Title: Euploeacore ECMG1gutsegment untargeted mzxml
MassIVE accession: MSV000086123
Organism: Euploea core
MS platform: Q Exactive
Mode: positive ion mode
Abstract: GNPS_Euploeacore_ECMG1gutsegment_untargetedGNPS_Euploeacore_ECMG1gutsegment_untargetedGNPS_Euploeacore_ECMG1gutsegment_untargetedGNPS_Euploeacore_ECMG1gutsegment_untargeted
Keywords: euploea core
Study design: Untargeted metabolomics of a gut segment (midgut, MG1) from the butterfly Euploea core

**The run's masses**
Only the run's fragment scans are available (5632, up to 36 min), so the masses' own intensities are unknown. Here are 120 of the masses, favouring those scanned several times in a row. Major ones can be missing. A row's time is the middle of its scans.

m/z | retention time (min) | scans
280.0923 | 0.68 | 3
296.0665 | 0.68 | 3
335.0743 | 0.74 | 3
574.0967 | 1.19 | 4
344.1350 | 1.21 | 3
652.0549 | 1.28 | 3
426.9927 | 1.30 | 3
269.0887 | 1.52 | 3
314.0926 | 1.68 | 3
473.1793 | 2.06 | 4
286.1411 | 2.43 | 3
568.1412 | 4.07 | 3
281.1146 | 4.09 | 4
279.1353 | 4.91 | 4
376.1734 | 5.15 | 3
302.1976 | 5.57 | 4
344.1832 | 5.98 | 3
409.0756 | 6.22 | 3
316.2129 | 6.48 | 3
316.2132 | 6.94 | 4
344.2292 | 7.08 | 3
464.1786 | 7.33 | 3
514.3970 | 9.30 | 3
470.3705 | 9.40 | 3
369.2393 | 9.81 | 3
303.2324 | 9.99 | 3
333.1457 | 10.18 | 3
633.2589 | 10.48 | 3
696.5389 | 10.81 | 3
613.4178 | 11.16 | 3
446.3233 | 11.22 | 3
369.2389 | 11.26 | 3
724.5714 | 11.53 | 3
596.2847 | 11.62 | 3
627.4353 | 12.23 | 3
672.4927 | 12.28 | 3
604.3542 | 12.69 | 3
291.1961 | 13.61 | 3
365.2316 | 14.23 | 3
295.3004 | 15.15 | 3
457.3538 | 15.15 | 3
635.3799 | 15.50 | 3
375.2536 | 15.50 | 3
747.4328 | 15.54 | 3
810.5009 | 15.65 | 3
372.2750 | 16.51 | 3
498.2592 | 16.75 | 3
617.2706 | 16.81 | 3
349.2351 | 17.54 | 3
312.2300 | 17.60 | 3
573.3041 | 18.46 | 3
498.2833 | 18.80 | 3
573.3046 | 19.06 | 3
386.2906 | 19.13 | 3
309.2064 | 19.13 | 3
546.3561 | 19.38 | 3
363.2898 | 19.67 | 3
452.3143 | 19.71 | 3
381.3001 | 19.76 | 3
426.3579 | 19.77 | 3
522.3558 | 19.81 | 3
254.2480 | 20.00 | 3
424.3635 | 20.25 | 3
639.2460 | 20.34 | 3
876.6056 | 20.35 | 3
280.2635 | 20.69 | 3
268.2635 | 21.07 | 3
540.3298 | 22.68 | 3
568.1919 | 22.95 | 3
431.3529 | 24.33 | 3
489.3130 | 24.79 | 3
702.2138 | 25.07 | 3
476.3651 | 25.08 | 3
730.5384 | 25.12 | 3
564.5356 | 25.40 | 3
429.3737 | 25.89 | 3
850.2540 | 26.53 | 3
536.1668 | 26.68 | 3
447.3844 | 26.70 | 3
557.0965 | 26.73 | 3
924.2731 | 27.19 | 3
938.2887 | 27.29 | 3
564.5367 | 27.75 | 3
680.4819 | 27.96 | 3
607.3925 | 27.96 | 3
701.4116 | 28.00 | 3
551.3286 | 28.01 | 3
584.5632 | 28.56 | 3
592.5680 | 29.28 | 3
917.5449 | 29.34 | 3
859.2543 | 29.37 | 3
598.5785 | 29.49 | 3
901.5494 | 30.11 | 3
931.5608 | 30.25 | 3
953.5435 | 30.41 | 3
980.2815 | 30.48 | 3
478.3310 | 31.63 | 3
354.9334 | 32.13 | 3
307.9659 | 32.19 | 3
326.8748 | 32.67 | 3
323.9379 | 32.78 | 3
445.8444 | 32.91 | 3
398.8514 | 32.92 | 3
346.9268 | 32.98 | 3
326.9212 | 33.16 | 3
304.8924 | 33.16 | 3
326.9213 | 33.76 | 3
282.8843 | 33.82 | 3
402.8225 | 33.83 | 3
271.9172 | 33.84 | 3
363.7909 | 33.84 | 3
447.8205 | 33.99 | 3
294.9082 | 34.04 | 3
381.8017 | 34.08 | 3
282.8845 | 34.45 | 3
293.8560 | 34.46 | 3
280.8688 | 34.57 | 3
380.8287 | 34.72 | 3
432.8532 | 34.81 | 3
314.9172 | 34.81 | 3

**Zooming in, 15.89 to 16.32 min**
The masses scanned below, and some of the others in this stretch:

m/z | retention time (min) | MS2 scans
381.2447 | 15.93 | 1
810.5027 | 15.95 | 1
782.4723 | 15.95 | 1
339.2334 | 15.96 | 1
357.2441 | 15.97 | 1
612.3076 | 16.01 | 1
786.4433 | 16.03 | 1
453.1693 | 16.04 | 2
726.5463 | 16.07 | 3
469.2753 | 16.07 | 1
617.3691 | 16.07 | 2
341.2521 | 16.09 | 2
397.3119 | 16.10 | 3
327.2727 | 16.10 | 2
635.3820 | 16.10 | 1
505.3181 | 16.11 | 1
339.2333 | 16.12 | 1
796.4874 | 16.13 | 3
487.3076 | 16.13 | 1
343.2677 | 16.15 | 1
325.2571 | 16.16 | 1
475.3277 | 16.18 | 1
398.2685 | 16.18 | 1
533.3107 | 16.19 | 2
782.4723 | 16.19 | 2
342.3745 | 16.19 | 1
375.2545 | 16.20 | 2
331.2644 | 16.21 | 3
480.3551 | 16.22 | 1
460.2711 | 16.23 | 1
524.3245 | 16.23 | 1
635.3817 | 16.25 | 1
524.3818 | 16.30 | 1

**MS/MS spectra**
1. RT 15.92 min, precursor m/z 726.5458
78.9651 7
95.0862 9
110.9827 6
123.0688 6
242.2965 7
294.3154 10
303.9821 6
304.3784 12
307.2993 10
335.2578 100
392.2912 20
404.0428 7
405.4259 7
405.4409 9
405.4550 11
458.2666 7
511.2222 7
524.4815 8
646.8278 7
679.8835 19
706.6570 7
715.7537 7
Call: Best ion formula, uncertain: C41H77NO7P+. (p = 0.75).
Peak formulas, by exact mass:
m/z 95.0862 C7H11+
m/z 294.3154 C20H40N+
m/z 307.2993 C21H39O+
m/z 335.2578 C21H35O3+
m/z 392.2912 C20H43NO4P+
m/z 458.2666 C23H41NO6P+
m/z 524.4815 C36H62NO+

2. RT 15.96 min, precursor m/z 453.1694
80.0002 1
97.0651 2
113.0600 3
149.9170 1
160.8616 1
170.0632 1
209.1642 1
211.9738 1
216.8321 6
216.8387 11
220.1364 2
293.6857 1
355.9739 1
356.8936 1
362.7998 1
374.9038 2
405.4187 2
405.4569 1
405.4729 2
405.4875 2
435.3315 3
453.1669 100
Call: By mass alone: 113.0600 C6H9O2+, 97.0651 C6H9O+. No formula scored well. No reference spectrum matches.

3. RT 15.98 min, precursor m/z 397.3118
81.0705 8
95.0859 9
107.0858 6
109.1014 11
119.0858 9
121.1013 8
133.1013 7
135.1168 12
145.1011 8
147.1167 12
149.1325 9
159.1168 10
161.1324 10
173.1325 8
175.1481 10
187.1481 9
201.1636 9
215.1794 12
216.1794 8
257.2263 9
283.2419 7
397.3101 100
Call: Ion formula C27H41O2+; adduct and structure open. (p = 1.00).
Peak formulas, by exact mass:
m/z 81.0705 C6H9+
m/z 95.0859 C7H11+
m/z 107.0858 C8H11+
m/z 109.1014 C8H13+
m/z 119.0858 C9H11+
m/z 121.1013 C9H13+
m/z 133.1013 C10H13+
m/z 135.1168 C10H15+
m/z 145.1011 C11H13+
m/z 147.1167 C11H15+
m/z 149.1325 C11H17+
m/z 159.1168 C12H15+
m/z 161.1324 C12H17+
m/z 173.1325 C13H17+
m/z 175.1481 C13H19+
m/z 187.1481 C14H19+
m/z 201.1636 C15H21+
m/z 215.1794 C16H23+
m/z 257.2263 C19H29+
m/z 283.2419 C21H31+
m/z 397.3101 precursor

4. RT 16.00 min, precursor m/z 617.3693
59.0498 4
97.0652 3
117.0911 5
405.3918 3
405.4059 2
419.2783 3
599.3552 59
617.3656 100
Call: Ion formula C35H53O9+; adduct and structure open. Another ion of the same compound would help confirm this.

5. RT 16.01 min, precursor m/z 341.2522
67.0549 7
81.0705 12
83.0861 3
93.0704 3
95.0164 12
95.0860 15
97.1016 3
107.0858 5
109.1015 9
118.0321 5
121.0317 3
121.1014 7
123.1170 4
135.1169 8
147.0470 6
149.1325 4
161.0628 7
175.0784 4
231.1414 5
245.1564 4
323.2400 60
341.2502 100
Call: By mass alone: 149.1325 C11H17+, 135.1169 C10H15+, 123.1170 C9H15+, 121.1014 C9H13+, 109.1015 C8H13+, 107.0858 C8H11+, 97.1016 C7H13+, 95.0860 C7H11+, 93.0704 C7H9+, 83.0861 C6H11+, 81.0705 C6H9+, 67.0549 C5H7+. Formula candidates: C20H37O2S+, score 0.12. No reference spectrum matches.

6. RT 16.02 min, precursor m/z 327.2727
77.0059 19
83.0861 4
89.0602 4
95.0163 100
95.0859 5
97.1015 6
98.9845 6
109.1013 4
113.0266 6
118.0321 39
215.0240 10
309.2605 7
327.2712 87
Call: By mass alone: 97.1015 C7H13+, 95.0859 C7H11+. No formula scored well. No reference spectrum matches.

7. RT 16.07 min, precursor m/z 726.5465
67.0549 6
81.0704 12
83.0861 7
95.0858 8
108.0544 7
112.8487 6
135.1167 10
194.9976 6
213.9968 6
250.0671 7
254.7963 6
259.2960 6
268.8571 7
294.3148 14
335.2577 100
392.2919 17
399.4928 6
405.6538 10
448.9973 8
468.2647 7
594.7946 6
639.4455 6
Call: Best ion formula, uncertain: C41H77NO7P+. This scan alone may not settle the call. (p = 0.71).
Peak formulas, by exact mass:
m/z 67.0549 C5H7+
m/z 81.0704 C6H9+
m/z 83.0861 C6H11+
m/z 95.0858 C7H11+
m/z 135.1167 C10H15+
m/z 294.3148 C20H40N+
m/z 335.2577 C21H35O3+
m/z 392.2919 C20H43NO4P+

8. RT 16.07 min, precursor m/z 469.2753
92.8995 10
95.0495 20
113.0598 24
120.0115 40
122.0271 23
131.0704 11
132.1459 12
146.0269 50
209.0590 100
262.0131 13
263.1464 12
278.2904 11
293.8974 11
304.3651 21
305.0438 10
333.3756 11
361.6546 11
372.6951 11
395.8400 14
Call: By mass alone: 113.0598 C6H9O2+, 95.0495 C6H7O+. No formula scored well. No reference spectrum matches.

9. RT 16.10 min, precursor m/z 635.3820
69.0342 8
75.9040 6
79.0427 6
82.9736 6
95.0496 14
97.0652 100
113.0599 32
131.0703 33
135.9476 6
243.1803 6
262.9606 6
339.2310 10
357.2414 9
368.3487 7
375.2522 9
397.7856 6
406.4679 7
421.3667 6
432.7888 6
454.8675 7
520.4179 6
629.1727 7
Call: C35H55O10+; most likely C35H54O10 as [M+H]+. No structure assigned. (p = 0.88). Likely class: Steroids and steroid derivatives.
Peak formulas, by exact mass:
m/z 69.0342 C4H5O+
m/z 95.0496 C6H7O+
m/z 97.0652 C6H9O+
m/z 113.0599 C6H9O2+
m/z 131.0703 C6H11O3+
m/z 339.2310 C23H31O2+
m/z 357.2414 C23H33O3+
m/z 375.2522 C23H35O4+
m/z 421.3667 C27H49O3+
Ranked candidates for C35H54O10 [M+H]+:
CC1OC(OC2C(O)CC(OC3CCC4(C)C(CCC5C4CCC4(C)C(C6=CC(=O)OC6)CCC54O)C3)OC2C)CC(O)C1O 0.44
not listed 0.56

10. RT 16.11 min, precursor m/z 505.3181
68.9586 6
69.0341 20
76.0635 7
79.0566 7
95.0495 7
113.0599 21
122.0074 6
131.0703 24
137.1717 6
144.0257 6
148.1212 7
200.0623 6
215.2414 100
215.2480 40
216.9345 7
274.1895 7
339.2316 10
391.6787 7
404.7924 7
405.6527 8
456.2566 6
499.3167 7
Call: Best ion formula, uncertain: C29H45O7+. Much of the strong signal is not assigned to this ion.

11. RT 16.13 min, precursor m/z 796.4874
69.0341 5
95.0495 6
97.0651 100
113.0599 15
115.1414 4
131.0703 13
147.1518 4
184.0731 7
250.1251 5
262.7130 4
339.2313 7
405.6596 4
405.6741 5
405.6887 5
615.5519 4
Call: C42H70NO13+; most likely C42H66O13 as [M+NH4]+. No structure assigned. (p = 0.89).
Peak formulas, by exact mass:
m/z 69.0341 C4H5O+
m/z 95.0495 C6H7O+
m/z 97.0651 C6H9O+
m/z 113.0599 C6H9O2+
m/z 131.0703 C6H11O3+
m/z 339.2313 C23H31O2+

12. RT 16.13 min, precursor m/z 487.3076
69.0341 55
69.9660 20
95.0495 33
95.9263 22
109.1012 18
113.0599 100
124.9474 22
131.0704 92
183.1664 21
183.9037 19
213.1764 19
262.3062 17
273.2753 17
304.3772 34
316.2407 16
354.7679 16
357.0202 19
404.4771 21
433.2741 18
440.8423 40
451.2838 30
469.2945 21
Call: By mass alone: 131.0704 C6H11O3+, 113.0599 C6H9O2+, 109.1012 C8H13+, 95.0495 C6H7O+, 69.0341 C4H5O+. Formula candidates: C29H43O6+, score 0.47. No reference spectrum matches.

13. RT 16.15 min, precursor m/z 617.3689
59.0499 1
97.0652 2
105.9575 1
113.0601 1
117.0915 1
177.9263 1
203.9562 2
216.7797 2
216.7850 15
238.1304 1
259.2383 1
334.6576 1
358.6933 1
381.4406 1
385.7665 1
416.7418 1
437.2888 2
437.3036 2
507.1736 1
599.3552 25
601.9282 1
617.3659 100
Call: Ion formula C35H53O9+; adduct and structure open. Another ion of the same compound would help confirm this.

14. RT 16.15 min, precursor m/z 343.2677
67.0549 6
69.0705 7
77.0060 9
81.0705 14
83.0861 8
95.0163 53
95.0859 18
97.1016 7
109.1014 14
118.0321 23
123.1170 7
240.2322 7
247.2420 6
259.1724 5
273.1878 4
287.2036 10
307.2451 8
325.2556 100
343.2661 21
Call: C20H39O2S+; most likely C20H38O2S as [M+H]+. No structure assigned. (p = 0.74).
Peak formulas, by exact mass:
m/z 67.0549 C5H7+
m/z 69.0705 C5H9+
m/z 77.0060 C2H5OS+
m/z 81.0705 C6H9+
m/z 83.0861 C6H11+
m/z 95.0163 C2H7O2S+
m/z 95.0859 C7H11+
m/z 97.1016 C7H13+
m/z 109.1014 C8H13+
m/z 123.1170 C9H15+
m/z 247.2420 C18H31+
m/z 259.1724 C14H27O2S+ (C6H12 lost)
m/z 273.1878 C15H29O2S+ (C5H10 lost)
m/z 287.2036 C16H31O2S+ (C4H8 lost)
m/z 307.2451 C20H35S+ (2 H2O lost)
m/z 325.2556 C20H37OS+ (H2O lost)
m/z 343.2661 precursor
Ranked candidates for C20H38O2S [M+H]+:
CCCCCC=CCC=CCCCCCCCCS(=O)CCO (in silico) 0.18
not listed 0.82

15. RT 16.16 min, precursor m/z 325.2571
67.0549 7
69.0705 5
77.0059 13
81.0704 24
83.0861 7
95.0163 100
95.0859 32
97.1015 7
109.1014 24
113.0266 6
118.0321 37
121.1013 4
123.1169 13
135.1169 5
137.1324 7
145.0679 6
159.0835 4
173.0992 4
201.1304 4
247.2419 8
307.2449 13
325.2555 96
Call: Best ion formula, uncertain: C20H37OS+. Another ion of the same compound would help confirm this.

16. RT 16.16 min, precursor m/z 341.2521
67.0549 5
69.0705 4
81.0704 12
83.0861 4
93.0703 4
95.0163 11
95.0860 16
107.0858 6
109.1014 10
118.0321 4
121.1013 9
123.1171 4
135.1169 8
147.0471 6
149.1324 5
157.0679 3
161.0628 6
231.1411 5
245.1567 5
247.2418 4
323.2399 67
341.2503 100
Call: By mass alone: 149.1324 C11H17+, 135.1169 C10H15+, 123.1171 C9H15+, 121.1013 C9H13+, 109.1014 C8H13+, 107.0858 C8H11+, 95.0860 C7H11+, 93.0703 C7H9+, 83.0861 C6H11+, 81.0704 C6H9+, 69.0705 C5H9+, 67.0549 C5H7+. Formula candidates: C20H37O2S+, score 0.39. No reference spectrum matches.

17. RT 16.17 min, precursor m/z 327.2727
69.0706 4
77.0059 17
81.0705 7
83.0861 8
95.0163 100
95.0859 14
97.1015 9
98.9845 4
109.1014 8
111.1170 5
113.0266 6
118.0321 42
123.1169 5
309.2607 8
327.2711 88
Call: By mass alone: 123.1169 C9H15+, 111.1170 C8H15+, 109.1014 C8H13+, 97.1015 C7H13+, 95.0859 C7H11+, 83.0861 C6H11+, 81.0705 C6H9+. No formula scored well. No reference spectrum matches.

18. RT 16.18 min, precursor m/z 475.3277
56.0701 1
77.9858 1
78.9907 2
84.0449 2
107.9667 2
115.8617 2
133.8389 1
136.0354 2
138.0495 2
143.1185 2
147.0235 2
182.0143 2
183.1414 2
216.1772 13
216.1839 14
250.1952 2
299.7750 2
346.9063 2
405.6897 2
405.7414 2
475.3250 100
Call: By mass alone: 143.1185 C7H15N2O+, 84.0449 C4H6NO+. No formula scored well. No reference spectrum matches.

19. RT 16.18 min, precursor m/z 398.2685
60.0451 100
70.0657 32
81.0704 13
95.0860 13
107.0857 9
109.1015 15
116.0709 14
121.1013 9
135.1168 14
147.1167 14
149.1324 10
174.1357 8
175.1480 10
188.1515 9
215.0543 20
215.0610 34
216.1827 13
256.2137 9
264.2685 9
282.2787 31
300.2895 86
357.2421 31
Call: Best ion formula, uncertain: C18H41NO6P+. (p = 0.58).
Peak formulas, by exact mass:
m/z 60.0451 C2H6NO+
m/z 70.0657 C4H8N+
m/z 81.0704 C6H9+
m/z 95.0860 C7H11+
m/z 107.0857 C8H11+
m/z 109.1015 C8H13+
m/z 116.0709 C5H10NO2+
m/z 121.1013 C9H13+
m/z 135.1168 C10H15+
m/z 147.1167 C11H15+
m/z 149.1324 C11H17+
m/z 175.1480 C13H19+
m/z 300.2895 C18H38NO2+ (H3PO4 lost)
m/z 357.2421 C16H38O6P+ (C2H3N lost)

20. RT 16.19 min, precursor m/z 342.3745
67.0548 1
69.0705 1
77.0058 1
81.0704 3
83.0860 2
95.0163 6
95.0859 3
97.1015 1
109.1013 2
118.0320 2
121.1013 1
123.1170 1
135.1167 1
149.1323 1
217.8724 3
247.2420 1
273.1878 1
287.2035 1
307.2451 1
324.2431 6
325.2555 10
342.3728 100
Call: By mass alone: 135.1167 C10H15+, 123.1170 C9H15+, 121.1013 C9H13+, 109.1013 C8H13+, 97.1015 C7H13+, 95.0859 C7H11+, 83.0860 C6H11+, 81.0704 C6H9+, 69.0705 C5H9+, 67.0548 C5H7+. No formula scored well. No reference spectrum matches.

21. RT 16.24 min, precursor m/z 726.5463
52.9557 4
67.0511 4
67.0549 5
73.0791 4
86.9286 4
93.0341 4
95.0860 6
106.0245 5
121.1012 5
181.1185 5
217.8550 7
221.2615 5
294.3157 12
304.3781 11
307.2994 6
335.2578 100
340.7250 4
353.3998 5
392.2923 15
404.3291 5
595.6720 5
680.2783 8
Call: Best ion formula, uncertain: C41H77NO7P+. (p = 0.51). Likely class: Glycerophospholipids.
Peak formulas, by exact mass:
m/z 67.0549 C5H7+
m/z 93.0341 C6H5O+
m/z 95.0860 C7H11+
m/z 121.1012 C9H13+
m/z 294.3157 C20H40N+
m/z 307.2994 C21H39O+
m/z 335.2578 C21H35O3+
m/z 392.2923 C20H43NO4P+
m/z 404.3291 C22H47NO3P+

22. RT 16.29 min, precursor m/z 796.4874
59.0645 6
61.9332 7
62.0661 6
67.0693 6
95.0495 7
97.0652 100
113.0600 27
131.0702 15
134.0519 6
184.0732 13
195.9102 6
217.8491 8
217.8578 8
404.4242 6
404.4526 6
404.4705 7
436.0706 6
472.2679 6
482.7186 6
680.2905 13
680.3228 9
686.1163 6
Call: C42H70NO13+; most likely C42H66O13 as [M+NH4]+. No structure assigned. (p = 0.81).
Peak formulas, by exact mass:
m/z 95.0495 C6H7O+
m/z 97.0652 C6H9O+
m/z 113.0600 C6H9O2+
m/z 131.0702 C6H11O3+
m/z 404.4242 C28H54N+
Ranked candidates for C42H66O13 [M+NH4]+:
CC1CC(OC2C(O)CC(OC3CCC4(C)C(CCC5C4CC(O)C4(C)C(C6=CC(=O)OC6)CCC54O)C3)OC2C)OC(C)C1OC1CC(O)C(O)C(C)O1 0.10
CC1OC(OC2C(O)CC(OC3C(O)CC(OC4CCC5(C)C(CCC6C5CC(O)C5(C)C(C7=CC(=O)OC7)CCC65O)C4)OC3C)OC2C)CC(O)C1C 0.06
CC1OC(OC2C(O)CC(OC3C(O)CC(OC4CCC5(C)C(CCCC56CCC5(C)C(C7=CC(=O)OC7)CCC5(O)C6)C4)OC3C)OC2C)CC(O)C1O 0.05
C=C1C=C(C2C(O)CC3(O)C4CCC5CC(OC6CC(O)C(OC7CC(O)C(OC8CC(O)C(O)C(C)O8)C(C)O7)C(C)O6)CCC5(C)C4CCC23C)CO1 0.05
COC1CC(OC2C(O)CC(OC3CCC4(C)C(CCC5C4CCC4(C)C(C6=CC(=O)OC6)CCC54O)C3)OC2C)OC(C)C1OC1CC(O)C(O)C(C)O1 (in silico) 0.04
not listed 0.70

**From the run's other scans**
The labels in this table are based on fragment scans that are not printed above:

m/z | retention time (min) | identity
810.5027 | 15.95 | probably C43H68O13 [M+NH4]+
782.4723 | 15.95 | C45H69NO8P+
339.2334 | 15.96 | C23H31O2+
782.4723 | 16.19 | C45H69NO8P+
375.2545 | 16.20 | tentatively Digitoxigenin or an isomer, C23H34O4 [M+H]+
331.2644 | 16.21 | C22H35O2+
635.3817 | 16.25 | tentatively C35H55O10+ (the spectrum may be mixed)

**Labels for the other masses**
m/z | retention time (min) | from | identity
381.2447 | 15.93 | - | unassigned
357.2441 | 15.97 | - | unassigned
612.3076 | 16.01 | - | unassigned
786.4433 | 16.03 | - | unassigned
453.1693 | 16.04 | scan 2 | unassigned
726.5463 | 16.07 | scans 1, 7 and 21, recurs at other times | tentatively C41H77NO7P+ (perhaps background, or a peak's tail)
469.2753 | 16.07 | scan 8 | unassigned
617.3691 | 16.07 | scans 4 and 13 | probably C35H53O9+
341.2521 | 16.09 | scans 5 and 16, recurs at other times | unassigned (perhaps background, or a peak's tail)
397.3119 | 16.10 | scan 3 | C27H41O2+
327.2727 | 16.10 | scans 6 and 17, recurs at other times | unassigned (perhaps background, or a peak's tail)
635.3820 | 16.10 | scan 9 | probably C35H54O10 [M+H]+
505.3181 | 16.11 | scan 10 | tentatively C29H45O7+ (the spectrum may be mixed)
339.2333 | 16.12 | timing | probably [M+H-2H2O]+ of the molecule that gives 375.2545 (tentatively Digitoxigenin or an isomer)
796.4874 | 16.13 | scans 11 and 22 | probably C42H66O13 [M+NH4]+
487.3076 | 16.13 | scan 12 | unassigned
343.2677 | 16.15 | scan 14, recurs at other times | probably C20H38O2S [M+H]+ (perhaps background, or a peak's tail)
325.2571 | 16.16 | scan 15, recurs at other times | tentatively C20H37OS+ (perhaps background, or a peak's tail)
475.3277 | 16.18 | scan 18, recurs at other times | unassigned (perhaps background, or a peak's tail)
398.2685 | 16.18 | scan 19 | tentatively C18H41NO6P+
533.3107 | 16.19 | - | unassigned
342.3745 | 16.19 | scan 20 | unassigned
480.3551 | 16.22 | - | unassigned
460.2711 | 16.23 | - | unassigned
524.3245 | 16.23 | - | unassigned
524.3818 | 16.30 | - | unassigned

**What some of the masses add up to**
- At 16.20 min, 2 masses probably come from one molecule, tentatively Digitoxigenin or an isomer (C23H34O4): 375.2545 [M+H]+ and 339.2333 [M+H-2H2O]+.